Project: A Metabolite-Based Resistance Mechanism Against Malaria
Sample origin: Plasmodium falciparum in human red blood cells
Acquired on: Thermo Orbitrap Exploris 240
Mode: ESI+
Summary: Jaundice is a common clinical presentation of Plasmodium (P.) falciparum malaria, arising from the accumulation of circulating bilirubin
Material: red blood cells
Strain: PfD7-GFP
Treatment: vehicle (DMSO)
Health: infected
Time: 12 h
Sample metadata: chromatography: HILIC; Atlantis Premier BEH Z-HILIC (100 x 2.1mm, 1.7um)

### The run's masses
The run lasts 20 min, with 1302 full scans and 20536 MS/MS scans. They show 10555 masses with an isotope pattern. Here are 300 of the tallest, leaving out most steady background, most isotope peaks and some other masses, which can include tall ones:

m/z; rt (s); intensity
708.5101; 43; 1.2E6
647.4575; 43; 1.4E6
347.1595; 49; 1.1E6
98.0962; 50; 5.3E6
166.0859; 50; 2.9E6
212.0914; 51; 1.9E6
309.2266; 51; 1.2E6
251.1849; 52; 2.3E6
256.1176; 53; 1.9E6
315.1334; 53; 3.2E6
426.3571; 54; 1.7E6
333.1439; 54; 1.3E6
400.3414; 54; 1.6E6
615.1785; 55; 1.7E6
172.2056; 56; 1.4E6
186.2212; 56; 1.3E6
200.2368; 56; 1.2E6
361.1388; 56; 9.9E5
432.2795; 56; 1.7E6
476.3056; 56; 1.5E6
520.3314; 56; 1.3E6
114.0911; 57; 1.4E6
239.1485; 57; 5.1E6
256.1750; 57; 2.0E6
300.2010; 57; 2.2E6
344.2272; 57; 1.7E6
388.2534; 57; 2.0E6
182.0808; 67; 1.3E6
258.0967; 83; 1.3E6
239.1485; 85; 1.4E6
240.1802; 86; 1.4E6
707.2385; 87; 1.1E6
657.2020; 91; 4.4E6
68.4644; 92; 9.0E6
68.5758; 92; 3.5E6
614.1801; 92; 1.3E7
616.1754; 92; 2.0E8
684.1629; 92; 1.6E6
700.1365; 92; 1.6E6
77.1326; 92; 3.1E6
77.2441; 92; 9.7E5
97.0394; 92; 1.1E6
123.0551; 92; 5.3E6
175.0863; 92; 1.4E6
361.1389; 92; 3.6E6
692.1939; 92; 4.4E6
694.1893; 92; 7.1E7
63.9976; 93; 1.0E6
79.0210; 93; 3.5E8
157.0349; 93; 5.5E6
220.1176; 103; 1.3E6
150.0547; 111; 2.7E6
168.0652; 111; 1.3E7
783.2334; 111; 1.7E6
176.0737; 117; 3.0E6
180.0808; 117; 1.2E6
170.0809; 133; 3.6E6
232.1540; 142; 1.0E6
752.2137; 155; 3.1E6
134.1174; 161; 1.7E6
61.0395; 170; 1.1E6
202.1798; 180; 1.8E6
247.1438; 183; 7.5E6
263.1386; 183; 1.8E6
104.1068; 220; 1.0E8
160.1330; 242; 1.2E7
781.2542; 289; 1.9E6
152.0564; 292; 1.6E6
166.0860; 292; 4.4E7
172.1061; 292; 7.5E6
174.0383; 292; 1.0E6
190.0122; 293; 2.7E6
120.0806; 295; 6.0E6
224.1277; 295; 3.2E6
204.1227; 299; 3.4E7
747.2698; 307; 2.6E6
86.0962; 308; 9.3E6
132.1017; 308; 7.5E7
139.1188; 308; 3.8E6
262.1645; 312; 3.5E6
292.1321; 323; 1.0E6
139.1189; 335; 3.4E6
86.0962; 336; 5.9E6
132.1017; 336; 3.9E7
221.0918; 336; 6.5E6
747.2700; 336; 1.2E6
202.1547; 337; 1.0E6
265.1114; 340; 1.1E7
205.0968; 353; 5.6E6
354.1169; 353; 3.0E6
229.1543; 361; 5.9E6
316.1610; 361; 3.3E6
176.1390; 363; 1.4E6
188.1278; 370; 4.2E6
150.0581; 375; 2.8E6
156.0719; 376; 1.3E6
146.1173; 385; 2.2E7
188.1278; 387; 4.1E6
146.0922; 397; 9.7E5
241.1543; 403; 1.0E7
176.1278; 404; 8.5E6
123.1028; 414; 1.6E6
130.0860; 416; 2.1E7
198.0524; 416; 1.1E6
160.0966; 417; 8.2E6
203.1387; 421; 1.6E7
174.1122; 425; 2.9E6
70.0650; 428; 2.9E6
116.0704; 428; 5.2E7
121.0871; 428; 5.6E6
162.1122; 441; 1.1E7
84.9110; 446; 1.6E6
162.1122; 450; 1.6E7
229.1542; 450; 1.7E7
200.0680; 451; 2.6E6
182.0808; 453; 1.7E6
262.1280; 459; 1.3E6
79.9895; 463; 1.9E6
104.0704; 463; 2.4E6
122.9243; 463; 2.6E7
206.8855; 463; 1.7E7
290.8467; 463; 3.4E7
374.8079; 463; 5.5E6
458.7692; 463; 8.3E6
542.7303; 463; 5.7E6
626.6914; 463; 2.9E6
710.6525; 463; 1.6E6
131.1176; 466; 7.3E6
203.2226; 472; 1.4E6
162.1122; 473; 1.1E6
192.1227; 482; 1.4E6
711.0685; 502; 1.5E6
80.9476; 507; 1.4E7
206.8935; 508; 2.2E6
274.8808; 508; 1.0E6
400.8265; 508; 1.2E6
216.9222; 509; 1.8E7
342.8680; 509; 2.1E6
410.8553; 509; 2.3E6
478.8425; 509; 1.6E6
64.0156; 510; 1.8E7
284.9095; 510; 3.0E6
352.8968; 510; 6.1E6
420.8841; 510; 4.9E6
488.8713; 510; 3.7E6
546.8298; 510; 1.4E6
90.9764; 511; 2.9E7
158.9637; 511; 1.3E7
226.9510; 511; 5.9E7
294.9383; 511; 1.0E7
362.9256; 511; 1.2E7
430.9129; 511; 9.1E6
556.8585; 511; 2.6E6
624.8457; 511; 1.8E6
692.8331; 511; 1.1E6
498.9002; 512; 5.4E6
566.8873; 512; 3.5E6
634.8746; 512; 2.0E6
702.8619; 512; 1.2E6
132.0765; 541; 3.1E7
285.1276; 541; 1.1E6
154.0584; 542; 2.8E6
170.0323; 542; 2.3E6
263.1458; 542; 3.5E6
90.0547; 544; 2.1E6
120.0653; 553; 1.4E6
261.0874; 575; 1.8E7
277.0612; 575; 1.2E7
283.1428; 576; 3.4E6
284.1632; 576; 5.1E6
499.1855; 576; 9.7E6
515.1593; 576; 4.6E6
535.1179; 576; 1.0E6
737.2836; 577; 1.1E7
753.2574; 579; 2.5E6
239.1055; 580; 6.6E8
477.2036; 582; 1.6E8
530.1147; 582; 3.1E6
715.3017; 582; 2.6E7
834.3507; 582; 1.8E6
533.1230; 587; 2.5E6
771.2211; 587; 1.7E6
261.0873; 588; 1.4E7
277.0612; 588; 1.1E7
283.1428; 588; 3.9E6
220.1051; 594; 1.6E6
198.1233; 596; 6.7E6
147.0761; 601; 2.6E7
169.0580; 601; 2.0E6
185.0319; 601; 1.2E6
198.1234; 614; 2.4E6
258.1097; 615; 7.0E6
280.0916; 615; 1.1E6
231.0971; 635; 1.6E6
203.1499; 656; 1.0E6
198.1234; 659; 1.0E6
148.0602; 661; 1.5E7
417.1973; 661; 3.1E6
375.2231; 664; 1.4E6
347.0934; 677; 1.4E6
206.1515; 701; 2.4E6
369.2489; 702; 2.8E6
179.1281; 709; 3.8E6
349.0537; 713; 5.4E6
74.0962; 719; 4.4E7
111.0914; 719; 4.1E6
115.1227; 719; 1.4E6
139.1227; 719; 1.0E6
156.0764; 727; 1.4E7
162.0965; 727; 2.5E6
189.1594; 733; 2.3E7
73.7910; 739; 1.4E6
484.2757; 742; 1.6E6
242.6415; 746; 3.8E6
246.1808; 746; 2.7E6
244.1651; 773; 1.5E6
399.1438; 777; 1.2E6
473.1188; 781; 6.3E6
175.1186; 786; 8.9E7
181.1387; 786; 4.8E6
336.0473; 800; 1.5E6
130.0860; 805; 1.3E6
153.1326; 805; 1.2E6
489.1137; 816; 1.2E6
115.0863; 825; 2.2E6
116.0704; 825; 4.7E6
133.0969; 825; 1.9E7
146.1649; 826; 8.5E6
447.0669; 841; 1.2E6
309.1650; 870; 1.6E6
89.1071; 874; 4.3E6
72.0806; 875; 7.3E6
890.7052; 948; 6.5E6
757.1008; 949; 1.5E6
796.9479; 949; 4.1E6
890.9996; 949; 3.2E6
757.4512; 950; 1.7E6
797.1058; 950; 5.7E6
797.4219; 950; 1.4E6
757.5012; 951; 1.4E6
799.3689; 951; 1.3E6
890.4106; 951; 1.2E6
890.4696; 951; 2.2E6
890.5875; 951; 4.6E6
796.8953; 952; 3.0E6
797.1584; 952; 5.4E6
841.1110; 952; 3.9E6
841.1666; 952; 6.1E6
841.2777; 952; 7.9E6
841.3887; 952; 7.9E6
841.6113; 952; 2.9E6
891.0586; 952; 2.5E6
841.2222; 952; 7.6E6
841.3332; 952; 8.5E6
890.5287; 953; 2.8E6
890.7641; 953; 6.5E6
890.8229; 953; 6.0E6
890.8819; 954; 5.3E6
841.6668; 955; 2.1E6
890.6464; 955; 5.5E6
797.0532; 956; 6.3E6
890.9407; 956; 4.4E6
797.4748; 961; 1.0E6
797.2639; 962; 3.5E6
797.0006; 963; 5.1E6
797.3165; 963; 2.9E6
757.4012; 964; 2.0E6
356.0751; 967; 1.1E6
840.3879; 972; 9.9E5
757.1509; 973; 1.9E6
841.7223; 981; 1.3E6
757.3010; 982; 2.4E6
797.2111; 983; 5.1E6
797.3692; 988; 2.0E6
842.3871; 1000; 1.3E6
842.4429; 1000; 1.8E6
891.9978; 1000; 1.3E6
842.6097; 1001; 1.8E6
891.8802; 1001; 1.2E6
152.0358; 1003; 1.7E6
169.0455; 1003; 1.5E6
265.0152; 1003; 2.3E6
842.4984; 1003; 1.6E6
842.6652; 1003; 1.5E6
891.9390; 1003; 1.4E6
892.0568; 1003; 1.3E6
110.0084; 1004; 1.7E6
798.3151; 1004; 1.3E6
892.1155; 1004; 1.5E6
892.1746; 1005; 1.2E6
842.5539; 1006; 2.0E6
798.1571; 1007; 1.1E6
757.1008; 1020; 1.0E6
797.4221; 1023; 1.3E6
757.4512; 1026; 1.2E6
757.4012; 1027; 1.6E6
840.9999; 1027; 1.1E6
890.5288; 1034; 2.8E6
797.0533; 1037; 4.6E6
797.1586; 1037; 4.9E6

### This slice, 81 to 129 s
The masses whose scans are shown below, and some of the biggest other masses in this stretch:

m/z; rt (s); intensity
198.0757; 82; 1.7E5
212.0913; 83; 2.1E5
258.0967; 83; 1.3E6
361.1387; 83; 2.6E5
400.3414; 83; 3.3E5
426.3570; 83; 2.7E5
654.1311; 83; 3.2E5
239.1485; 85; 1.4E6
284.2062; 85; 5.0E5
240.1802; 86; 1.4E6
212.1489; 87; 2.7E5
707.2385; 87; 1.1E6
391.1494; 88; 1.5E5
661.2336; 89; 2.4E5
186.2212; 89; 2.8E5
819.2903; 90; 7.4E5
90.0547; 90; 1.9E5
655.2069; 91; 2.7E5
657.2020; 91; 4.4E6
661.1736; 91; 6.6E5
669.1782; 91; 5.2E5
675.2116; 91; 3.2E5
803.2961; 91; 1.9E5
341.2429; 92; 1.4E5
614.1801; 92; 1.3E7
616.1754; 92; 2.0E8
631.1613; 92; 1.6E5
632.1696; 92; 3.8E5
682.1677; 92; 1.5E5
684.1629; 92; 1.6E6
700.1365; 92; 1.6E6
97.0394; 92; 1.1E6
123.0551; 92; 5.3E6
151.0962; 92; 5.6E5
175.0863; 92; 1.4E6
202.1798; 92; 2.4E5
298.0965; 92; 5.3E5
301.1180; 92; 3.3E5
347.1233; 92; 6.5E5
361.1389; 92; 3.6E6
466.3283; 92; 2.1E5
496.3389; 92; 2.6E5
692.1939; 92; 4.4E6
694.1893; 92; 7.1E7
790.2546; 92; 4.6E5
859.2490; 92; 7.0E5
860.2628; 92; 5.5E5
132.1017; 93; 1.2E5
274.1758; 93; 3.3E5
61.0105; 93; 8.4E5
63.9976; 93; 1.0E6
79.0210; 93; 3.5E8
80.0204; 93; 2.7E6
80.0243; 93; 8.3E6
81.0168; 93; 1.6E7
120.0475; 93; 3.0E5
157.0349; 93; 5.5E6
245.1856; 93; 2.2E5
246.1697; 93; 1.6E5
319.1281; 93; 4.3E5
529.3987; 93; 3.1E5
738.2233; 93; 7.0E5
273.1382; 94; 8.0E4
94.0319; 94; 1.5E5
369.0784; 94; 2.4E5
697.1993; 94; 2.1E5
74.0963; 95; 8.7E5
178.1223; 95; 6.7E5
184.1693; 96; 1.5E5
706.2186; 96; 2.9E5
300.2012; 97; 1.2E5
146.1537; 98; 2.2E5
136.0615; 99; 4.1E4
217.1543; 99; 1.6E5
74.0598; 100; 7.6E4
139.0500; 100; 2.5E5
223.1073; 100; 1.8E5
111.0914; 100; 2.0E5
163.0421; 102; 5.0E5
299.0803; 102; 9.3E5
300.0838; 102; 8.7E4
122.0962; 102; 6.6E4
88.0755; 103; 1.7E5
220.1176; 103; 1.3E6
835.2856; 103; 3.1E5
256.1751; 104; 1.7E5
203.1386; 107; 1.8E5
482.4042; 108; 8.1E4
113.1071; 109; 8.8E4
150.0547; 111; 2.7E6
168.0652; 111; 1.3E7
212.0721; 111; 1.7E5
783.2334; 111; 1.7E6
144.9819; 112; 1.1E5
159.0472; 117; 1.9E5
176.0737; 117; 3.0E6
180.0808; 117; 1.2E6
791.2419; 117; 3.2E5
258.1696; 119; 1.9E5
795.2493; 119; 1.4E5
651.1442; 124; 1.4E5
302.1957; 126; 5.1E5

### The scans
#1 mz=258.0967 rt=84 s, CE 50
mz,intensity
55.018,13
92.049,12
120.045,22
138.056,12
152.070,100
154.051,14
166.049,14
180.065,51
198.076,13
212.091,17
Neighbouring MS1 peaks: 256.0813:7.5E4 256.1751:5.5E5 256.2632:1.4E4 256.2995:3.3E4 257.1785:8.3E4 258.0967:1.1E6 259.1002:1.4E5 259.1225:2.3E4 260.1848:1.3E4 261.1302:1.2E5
Likely formula C11H15NO6 ([M+H]+, ion C11H16NO6+). Class: Carboxylic acids and derivatives.
Peak formulas, by exact mass: 212.091 = C10H14NO4+ (loss of CH2O2); 198.076 = C9H12NO4+ (loss of C2H4O2); 180.065 = C9H10NO3+ (loss of C2H6O3); 166.049 = C8H8NO3+ (loss of C3H8O3); 152.070 = C8H10NO2+; 120.045 = C7H6NO+; 92.049 = C6H6N+; 55.018 = C3H3O+
Chance of each structure for C11H15NO6 [M+H]+: COC(=O)CCC(C#N)(CCC(=O)O)C(=O)OC (in silico), p=0.09; COC(=O)C(CC(=O)O)C1N=CCCC1C(=O)O, p=0.05; COC(=O)C1C(C(=O)O)C2CCC1N2C(=O)OC, p=0.03; not listed, p=0.83

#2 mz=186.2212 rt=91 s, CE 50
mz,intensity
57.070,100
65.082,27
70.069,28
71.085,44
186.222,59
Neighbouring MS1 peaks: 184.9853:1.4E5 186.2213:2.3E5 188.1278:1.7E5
The ion is C12H28N+. Class: Organonitrogen compounds.
Peak formulas, by exact mass: 186.222 = C12H28N+ (precursor); 71.085 = C5H11+; 57.070 = C4H9+

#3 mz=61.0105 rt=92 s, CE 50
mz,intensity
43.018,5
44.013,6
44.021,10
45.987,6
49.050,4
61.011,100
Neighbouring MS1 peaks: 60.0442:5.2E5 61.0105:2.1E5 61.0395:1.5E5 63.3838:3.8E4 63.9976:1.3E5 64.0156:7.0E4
Ion formula probably C2H5S+. Another ion of the same compound would help confirm this.

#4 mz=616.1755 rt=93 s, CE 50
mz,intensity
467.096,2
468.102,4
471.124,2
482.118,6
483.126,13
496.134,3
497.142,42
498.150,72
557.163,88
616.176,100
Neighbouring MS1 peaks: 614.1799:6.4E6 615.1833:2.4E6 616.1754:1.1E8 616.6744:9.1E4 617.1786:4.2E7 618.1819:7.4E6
Tentative formulas, best first: C28H30N3O13+, score 0.11. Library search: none.

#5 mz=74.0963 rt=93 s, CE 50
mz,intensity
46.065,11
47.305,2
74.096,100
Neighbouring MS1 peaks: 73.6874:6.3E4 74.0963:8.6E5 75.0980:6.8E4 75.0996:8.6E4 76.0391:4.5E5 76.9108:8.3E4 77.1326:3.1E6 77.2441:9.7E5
The ion is C4H12N+. Class: Organonitrogen compounds. A better scan would help confirm this.
Peak formulas, by exact mass: 74.096 = C4H12N+ (precursor); 46.065 = C2H8N+ (loss of C2H4)

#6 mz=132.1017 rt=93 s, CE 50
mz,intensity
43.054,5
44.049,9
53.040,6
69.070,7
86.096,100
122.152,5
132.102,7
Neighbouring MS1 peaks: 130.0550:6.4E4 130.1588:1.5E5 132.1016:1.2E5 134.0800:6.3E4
[M+H]+ of C6H13NO2; probably Leucine, CC(C)CC(N)C(=O)O or a near isomer. Class: Carboxylic acids and derivatives.
Peak formulas, by exact mass: 132.102 = C6H14NO2+ (precursor); 86.096 = C5H12N+ (loss of CH2O2); 69.070 = C5H9+ (loss of CH5NO2); 44.049 = C2H6N+ (loss of C4H8O2); 43.054 = C3H7+ (loss of C3H7NO2)

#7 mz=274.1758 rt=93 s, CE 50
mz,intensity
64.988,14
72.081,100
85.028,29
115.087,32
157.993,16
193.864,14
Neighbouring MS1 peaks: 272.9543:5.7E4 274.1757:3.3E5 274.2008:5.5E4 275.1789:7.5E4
Ion formula probably C12H24N3O4+.
Peak formulas, by exact mass: 115.087 = C5H11N2O+; 85.028 = C4H5O2+; 72.081 = C4H10N+

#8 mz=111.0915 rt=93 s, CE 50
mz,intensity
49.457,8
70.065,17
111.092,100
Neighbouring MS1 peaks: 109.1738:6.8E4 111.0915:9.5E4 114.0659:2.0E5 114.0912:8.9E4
The ion is C6H11N2+. A better scan would help confirm this.
Peak formulas, by exact mass: 111.092 = C6H11N2+ (precursor); 70.065 = C4H8N+ (loss of C2H3N)

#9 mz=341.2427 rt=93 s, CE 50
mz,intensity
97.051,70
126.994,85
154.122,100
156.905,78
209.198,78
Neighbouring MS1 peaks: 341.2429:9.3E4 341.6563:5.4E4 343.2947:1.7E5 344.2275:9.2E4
Ion formula probably C18H33N2O4+. A better scan would help confirm this.

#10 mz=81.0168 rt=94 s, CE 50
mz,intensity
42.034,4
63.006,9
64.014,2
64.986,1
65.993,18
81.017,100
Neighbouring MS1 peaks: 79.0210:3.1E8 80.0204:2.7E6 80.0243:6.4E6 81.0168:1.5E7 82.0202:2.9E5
Losses from the precursor: H2O to 63.006. Fragments with one fitting formula: 42.034 C2H4N+. Formula: undetermined. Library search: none.

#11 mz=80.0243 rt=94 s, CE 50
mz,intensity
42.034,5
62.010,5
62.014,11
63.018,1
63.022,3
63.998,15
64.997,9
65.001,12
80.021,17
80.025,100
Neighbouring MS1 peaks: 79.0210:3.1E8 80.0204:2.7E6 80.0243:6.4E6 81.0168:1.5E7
The ion is C2H7OS+. The selected precursor is its M+1 isotope peak.

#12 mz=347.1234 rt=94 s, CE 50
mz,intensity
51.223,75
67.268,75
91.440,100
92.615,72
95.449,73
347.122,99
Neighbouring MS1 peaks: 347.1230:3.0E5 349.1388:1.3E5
The ion is C17H19N2O6+. A better scan would help confirm this. Some main peaks are unassigned, so the spectrum may be mixed.

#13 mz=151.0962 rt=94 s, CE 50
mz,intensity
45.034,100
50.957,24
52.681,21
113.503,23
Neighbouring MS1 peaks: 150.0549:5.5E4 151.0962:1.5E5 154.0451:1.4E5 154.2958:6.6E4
[M+H]+ of C6H14O4, probably Triethylene glycol, OCCOCCOCCO. Class: Organooxygen compounds. A better scan would help confirm this.
Peak formulas, by exact mass: 45.034 = C2H5O+
Chance of each structure for C6H14O4 [M+H]+: Triethylene glycol, OCCOCCOCCO, p=0.72; not listed, p=0.28

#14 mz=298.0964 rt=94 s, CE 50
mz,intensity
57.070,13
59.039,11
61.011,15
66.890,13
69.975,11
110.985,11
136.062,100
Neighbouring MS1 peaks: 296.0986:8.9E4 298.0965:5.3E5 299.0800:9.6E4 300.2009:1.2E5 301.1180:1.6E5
[M+H]+ of C11H15N5O3S; best candidate, uncertain: 5'-methylthioadenosine, CSCC1OC(n2cnc3c(N)ncnc32)C(O)C1O.
Peak formulas, by exact mass: 136.062 = C5H6N5+; 69.975 = C2NS+; 61.011 = C2H5S+; 57.070 = C4H9+
Chance of each structure for C11H15N5O3S [M+H]+: 5'-methylthioadenosine, CSCC1OC(n2cnc3c(N)ncnc32)C(O)C1O, p=0.61; CSC1C(O)C(CO)OC1n1cnc2c(N)ncnc21, p=0.04; not listed, p=0.35

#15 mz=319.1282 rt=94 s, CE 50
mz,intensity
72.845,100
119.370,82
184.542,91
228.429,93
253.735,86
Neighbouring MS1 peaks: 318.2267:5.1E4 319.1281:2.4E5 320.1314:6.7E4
The ion is C16H19N2O5+. A better scan would help confirm this. Some main peaks are unassigned, so the spectrum may be mixed.

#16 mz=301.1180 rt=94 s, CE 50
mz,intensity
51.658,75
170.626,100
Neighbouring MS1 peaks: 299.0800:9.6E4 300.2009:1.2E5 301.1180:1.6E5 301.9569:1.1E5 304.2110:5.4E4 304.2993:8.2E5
The ion is C16H17N2O4+. A better scan would help confirm this. Some main peaks are unassigned, so the spectrum may be mixed.

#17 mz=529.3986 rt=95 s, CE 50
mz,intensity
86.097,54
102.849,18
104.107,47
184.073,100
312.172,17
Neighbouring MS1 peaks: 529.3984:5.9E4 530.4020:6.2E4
Fragments with one fitting formula: 104.107 C5H14NO+, 86.097 C5H12N+. Commonly read as 104.107 (choline), though other structures fit. Formula: undetermined. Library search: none.

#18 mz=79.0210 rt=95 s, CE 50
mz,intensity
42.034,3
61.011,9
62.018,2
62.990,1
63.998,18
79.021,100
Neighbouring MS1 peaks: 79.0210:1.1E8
[M+H]+ of C2H6OS; probably Dimethyl sulfoxide, C[S+](C)[O-] or a near isomer.
Peak formulas, by exact mass: 79.021 = C2H7OS+ (precursor); 62.990 = CH3OS+ (loss of CH4); 61.011 = C2H5S+ (loss of H2O)
Chance of each structure for C2H6OS [M+H]+: Dimethyl sulfoxide, C[S+](C)[O-], p=0.45; not listed, p=0.55

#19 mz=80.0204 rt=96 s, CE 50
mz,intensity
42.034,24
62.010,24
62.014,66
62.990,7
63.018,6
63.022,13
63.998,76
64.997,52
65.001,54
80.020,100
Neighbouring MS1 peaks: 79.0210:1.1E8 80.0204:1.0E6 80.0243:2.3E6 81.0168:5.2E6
Losses from the precursor: H2O to 62.010. Formula: undetermined. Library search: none. The spectrum may be mixed.

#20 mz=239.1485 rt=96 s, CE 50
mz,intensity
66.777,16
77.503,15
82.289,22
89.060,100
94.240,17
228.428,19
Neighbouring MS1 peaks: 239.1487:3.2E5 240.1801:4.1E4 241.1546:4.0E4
Likely formula C10H22O6 ([M+H]+, ion C10H23O6+). A better scan would help confirm this.
Peak formulas, by exact mass: 89.060 = C4H9O2+
Chance of each structure for C10H22O6 [M+H]+: pentaethylene glycol, OCCOCCOCCOCCOCCO, p=0.43; COCC(O)COCCOCCOCCO, p=0.03; not listed, p=0.54

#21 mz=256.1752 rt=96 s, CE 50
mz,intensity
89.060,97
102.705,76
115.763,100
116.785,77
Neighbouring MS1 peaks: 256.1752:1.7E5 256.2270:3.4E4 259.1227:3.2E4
The ion is C10H26NO6+. Another ion of the same compound would help confirm this. Some main peaks are unassigned, so the spectrum may be mixed.

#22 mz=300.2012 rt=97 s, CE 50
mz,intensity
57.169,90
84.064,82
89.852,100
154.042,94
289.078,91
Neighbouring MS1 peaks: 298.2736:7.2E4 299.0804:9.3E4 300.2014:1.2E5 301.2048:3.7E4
Ion formula probably C12H30NO7+. A better scan would help confirm this. Some main peaks are unassigned, so the spectrum may be mixed.

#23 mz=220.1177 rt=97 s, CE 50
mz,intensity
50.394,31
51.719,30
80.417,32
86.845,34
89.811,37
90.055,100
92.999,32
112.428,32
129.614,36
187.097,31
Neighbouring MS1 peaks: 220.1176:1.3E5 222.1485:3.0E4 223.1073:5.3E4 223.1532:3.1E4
Likely formula C9H17NO5 ([M+H]+, ion C9H18NO5+). Some main peaks are unassigned, so the spectrum may be mixed.

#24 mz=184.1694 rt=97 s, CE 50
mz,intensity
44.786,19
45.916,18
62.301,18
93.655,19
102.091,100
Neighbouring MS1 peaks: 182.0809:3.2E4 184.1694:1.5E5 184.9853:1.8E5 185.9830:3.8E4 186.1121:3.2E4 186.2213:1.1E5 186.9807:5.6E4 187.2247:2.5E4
Likely formula C11H21NO ([M+H]+, ion C11H22NO+). A better scan would help confirm this.
Peak formulas, by exact mass: 102.091 = C5H12NO+ (loss of C6H10)

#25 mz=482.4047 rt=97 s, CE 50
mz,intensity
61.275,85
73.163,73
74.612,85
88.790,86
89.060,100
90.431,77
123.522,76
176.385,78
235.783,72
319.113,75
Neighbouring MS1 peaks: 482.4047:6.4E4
Ion formula probably C25H56NO7+. A better scan would help confirm this. Some main peaks are unassigned, so the spectrum may be mixed.

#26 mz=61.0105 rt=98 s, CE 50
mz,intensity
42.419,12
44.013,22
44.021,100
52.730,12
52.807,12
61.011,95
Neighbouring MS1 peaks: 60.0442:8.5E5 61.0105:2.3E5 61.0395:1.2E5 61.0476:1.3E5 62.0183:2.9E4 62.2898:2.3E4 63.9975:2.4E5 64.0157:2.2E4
Elutes with scan 18, whose fragments include this mass, so it may be a piece broken off in the ion source. From this scan alone: The ion is C2H5S+. Another ion of the same compound would help confirm this. The spectrum may be mixed.

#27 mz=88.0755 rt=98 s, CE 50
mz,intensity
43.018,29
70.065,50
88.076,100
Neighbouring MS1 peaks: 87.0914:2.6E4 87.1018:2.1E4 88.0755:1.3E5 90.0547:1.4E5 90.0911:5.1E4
Likely formula C4H9NO ([M+H]+, ion C4H10NO+).
Peak formulas, by exact mass: 88.076 = C4H10NO+ (precursor); 70.065 = C4H8N+ (loss of H2O); 43.018 = C2H3O+ (loss of C2H7N)
Chance of each structure for C4H9NO [M+H]+: Dimethylacetamide, CC(=O)N(C)C, p=0.24; 3-aminobutan-2-one, CC(=O)C(C)N, p=0.07; pyrrolidin-3-ol, OC1CCNC1, p=0.04; 2-(1-Aziridinyl)ethanol, OCCN1CC1, p=0.03; not listed, p=0.62

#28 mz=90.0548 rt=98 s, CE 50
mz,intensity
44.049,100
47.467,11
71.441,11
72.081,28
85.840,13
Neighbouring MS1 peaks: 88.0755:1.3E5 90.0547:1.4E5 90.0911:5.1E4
Likely formula C3H7NO2 ([M+H]+, ion C3H8NO2+).
Peak formulas, by exact mass: 44.049 = C2H6N+ (loss of CH2O2)
Chance of each structure for C3H7NO2 [M+H]+: Alanine, CC(N)C(=O)O, p=0.26; Sarcosine, CNCC(=O)O, p=0.13; not listed, p=0.61

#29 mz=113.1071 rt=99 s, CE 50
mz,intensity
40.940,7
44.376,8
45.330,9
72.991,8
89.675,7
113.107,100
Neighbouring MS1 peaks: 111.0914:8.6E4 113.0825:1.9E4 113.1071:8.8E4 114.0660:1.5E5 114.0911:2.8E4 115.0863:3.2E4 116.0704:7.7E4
The ion is C6H13N2+. A better scan would help confirm this.

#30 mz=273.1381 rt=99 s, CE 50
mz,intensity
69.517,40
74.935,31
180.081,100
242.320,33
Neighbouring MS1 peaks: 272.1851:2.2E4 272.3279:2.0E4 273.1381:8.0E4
The ion is C19H17N2+. A better scan would help confirm this. Some main peaks are unassigned, so the spectrum may be mixed.

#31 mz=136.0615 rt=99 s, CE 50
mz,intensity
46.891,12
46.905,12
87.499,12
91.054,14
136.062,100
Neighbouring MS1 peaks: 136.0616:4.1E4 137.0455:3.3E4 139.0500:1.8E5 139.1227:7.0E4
The ion is C5H6N5+. A better scan would help confirm this.

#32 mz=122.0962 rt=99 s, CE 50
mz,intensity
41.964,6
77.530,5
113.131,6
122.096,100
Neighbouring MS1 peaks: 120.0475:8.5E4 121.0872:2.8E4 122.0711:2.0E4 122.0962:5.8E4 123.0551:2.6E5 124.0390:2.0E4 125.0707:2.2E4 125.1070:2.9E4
The ion is C8H12N+. A better scan would help confirm this.

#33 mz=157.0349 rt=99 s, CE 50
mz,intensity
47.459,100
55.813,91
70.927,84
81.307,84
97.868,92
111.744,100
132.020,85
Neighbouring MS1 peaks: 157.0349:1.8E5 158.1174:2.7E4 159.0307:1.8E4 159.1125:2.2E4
Elutes with scan 18, and the two masses fit one molecule, C2H6OS, as [M+H]+ there and [2M+H]+ here. That would make the ion C4H13O2S2+.

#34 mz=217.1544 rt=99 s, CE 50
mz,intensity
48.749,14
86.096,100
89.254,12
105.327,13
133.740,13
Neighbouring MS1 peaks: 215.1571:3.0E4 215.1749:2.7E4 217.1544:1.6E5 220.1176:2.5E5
Likely formula C10H20N2O3 ([M+H]+, ion C10H21N2O3+). Class: Carboxylic acids and derivatives. A better scan would help confirm this.
Peak formulas, by exact mass: 86.096 = C5H12N+

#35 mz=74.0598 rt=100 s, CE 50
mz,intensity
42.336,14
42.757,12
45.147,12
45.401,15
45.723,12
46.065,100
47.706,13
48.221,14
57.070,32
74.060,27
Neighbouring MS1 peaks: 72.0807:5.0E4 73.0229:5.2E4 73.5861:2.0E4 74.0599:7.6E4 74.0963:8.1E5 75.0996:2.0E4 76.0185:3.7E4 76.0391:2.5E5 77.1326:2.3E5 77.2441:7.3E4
Likely formula C3H7NO ([M+H]+, ion C3H8NO+). The spectrum may be mixed.

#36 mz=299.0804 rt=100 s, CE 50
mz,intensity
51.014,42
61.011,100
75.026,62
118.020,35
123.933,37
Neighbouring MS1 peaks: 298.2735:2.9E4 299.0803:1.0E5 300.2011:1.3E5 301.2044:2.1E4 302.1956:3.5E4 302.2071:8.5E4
[M+H]+ of C11H14N4O4S; best candidate, uncertain: 5'-Methylthioinosine, CSCC1OC(n2cnc3c(=O)[nH]cnc32)C(O)C1O. Class: 5'-deoxyribonucleosides.
Peak formulas, by exact mass: 75.026 = C3H7S+; 61.011 = C2H5S+
Chance of each structure for C11H14N4O4S [M+H]+: 5'-Methylthioinosine, CSCC1OC(n2cnc3c(=O)[nH]cnc32)C(O)C1O, p=0.59; not listed, p=0.41

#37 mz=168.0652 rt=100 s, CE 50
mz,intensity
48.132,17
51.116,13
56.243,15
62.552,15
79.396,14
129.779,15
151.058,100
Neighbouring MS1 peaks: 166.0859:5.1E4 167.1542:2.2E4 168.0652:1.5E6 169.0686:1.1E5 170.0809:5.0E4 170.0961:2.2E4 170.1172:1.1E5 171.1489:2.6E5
The ion is C8H10NO3+. A better scan would help confirm this. Some main peaks are unassigned, so the spectrum may be mixed.

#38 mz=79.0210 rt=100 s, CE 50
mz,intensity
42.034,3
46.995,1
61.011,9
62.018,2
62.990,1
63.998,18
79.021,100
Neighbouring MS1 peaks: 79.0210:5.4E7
[M+H]+ of C2H6OS, probably Dimethyl sulfoxide, C[S+](C)[O-].
Peak formulas, by exact mass: 79.021 = C2H7OS+ (precursor); 62.990 = CH3OS+ (loss of CH4); 61.011 = C2H5S+ (loss of H2O)
Chance of each structure for C2H6OS [M+H]+: Dimethyl sulfoxide, C[S+](C)[O-], p=0.77; not listed, p=0.23

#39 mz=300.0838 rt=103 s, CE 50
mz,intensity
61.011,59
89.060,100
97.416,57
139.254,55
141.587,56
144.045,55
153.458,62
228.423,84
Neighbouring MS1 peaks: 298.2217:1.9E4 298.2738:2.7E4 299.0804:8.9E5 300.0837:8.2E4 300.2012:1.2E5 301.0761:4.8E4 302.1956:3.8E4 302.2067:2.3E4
The ion is C11H15N4O4S+. The selected precursor is its M+1 isotope peak. The spectrum may be mixed.

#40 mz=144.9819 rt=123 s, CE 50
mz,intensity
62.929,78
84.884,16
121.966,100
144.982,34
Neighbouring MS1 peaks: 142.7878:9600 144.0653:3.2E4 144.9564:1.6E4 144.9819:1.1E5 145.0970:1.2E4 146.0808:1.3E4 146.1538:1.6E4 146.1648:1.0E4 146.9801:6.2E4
Reads as inorganic or metal-containing ion. A better scan would help confirm this.

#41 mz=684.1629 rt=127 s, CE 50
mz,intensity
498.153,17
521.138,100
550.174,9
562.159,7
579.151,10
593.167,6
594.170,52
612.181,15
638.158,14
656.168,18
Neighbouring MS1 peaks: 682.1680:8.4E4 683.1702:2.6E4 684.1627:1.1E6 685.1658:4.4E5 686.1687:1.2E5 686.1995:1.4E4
Losses from the precursor: CO to 656.168, CH2O2 to 638.158. Formula: undetermined. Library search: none.

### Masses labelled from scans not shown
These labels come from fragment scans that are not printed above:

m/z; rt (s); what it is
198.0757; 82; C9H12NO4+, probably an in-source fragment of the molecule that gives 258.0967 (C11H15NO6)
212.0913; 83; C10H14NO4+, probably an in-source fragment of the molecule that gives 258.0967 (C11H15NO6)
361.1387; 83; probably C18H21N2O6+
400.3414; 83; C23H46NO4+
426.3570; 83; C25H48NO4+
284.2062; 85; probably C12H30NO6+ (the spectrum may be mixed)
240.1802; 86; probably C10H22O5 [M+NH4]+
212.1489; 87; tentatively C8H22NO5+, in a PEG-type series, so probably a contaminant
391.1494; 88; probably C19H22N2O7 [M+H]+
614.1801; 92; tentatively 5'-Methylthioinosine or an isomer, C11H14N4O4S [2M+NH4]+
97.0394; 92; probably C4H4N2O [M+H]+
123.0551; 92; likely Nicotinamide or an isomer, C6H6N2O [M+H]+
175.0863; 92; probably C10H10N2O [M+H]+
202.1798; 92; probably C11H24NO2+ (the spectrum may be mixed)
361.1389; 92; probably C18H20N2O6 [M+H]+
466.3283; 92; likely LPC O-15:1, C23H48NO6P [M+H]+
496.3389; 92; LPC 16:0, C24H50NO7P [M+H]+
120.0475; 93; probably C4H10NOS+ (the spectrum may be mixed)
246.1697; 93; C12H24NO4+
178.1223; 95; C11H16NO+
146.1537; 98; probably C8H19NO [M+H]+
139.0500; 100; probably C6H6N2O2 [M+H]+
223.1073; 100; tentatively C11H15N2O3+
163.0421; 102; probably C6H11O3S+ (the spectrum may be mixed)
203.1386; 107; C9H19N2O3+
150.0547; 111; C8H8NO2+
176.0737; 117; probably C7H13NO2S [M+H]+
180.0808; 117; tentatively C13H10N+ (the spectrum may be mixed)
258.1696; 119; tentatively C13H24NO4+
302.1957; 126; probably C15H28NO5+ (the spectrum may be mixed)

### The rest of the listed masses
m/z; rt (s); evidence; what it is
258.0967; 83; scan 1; probably C11H15NO6 [M+H]+
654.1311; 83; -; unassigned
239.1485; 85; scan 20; probably C10H22O6 [M+H]+
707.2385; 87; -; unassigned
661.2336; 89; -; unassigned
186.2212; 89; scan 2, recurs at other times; C12H28N+ (perhaps background, or a peak's tail)
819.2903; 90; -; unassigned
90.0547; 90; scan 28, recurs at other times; probably C3H7NO2 [M+H]+ (perhaps background, or a peak's tail)
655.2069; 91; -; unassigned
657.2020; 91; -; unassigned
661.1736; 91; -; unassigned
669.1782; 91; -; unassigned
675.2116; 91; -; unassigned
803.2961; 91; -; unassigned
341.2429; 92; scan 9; tentatively C18H33N2O4+
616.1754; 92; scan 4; unassigned
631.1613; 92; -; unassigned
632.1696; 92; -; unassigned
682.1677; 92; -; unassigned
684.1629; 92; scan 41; unassigned
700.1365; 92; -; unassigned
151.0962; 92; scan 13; likely Triethylene glycol, C6H14O4 [M+H]+, usually a lab contaminant
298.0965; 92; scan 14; tentatively 5'-methylthioadenosine, C11H15N5O3S [M+H]+
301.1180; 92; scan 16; probably C16H17N2O4+ (the spectrum may be mixed)
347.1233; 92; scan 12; probably C17H19N2O6+ (the spectrum may be mixed)
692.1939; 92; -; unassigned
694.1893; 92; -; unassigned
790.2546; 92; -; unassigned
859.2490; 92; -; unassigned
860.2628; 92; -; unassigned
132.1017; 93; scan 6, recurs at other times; likely Leucine or an isomer, C6H13NO2 [M+H]+ (perhaps background, or a peak's tail)
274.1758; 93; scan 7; tentatively C12H24N3O4+
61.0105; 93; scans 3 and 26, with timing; C2H5S+, probably an in-source fragment of the molecule that gives 79.0210 (likely Dimethyl sulfoxide or an isomer), usually a lab contaminant
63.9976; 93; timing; probably an in-source fragment of the molecule that gives 79.0210 (likely Dimethyl sulfoxide or an isomer), usually a lab contaminant
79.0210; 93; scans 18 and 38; likely Dimethyl sulfoxide or an isomer, C2H6OS [M+H]+, usually a lab contaminant
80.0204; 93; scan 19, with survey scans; probably an isotope peak of 79.0210
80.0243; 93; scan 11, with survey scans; probably an isotope peak of 79.0210
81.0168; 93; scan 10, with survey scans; probably an isotope peak of 79.0210
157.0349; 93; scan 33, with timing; probably [2M+H]+ of the molecule that gives 79.0210 (likely Dimethyl sulfoxide or an isomer), usually a lab contaminant
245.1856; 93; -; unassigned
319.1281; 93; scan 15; probably C16H19N2O5+ (the spectrum may be mixed)
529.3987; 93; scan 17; unassigned
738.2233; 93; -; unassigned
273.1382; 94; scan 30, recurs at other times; probably C19H17N2+ (the spectrum may be mixed) (perhaps background, or a peak's tail)
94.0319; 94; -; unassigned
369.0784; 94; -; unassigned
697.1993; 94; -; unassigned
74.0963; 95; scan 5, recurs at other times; probably C4H12N+ (perhaps background, or a peak's tail)
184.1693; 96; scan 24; probably C11H21NO [M+H]+
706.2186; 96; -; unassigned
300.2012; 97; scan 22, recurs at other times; tentatively C12H30NO7+ (the spectrum may be mixed) (perhaps background, or a peak's tail)
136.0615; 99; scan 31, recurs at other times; probably C5H6N5+ (perhaps background, or a peak's tail)
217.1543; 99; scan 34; probably C10H20N2O3 [M+H]+
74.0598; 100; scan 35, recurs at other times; probably C3H7NO [M+H]+ (the spectrum may be mixed) (perhaps background, or a peak's tail)
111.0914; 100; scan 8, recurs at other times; probably C6H11N2+ (perhaps background, or a peak's tail)
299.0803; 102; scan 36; tentatively 5'-Methylthioinosine, C11H14N4O4S [M+H]+
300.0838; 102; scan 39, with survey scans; probably an isotope peak of 299.0803
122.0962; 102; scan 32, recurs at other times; probably C8H12N+ (perhaps background, or a peak's tail)
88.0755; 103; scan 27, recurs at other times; probably C4H9NO [M+H]+ (perhaps background, or a peak's tail)
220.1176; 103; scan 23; probably C9H17NO5 [M+H]+ (the spectrum may be mixed)
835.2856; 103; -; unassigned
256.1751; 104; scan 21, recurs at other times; probably C10H26NO6+ (the spectrum may be mixed) (perhaps background, or a peak's tail)
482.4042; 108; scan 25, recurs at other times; tentatively C25H56NO7+ (the spectrum may be mixed) (perhaps background, or a peak's tail)
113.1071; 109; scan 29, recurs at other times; probably C6H13N2+ (perhaps background, or a peak's tail)
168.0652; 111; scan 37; probably C8H10NO3+ (the spectrum may be mixed)
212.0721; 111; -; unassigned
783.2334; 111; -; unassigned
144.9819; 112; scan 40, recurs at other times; probably an inorganic or metal-containing ion (perhaps background, or a peak's tail)
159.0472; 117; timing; probably [M+H-NH3]+ of the molecule that gives 176.0737 (C7H13NO2S)
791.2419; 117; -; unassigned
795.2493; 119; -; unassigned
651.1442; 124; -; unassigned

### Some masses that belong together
- At 83 s, 3 masses probably come from one molecule, C11H15NO6: 258.0967 [M+H]+, 198.0757 fragment and 212.0913 fragment.
- At 93 s, 4 masses probably come from one molecule, likely Dimethyl sulfoxide or an isomer (C2H6OS), usually a lab contaminant: 79.0210 [M+H]+, 157.0349 [2M+H]+, 61.0105 fragment and 63.9976 fragment.
- At 117 s, 2 masses probably come from one molecule, C7H13NO2S: 176.0737 [M+H]+ and 159.0472 [M+H-NH3]+.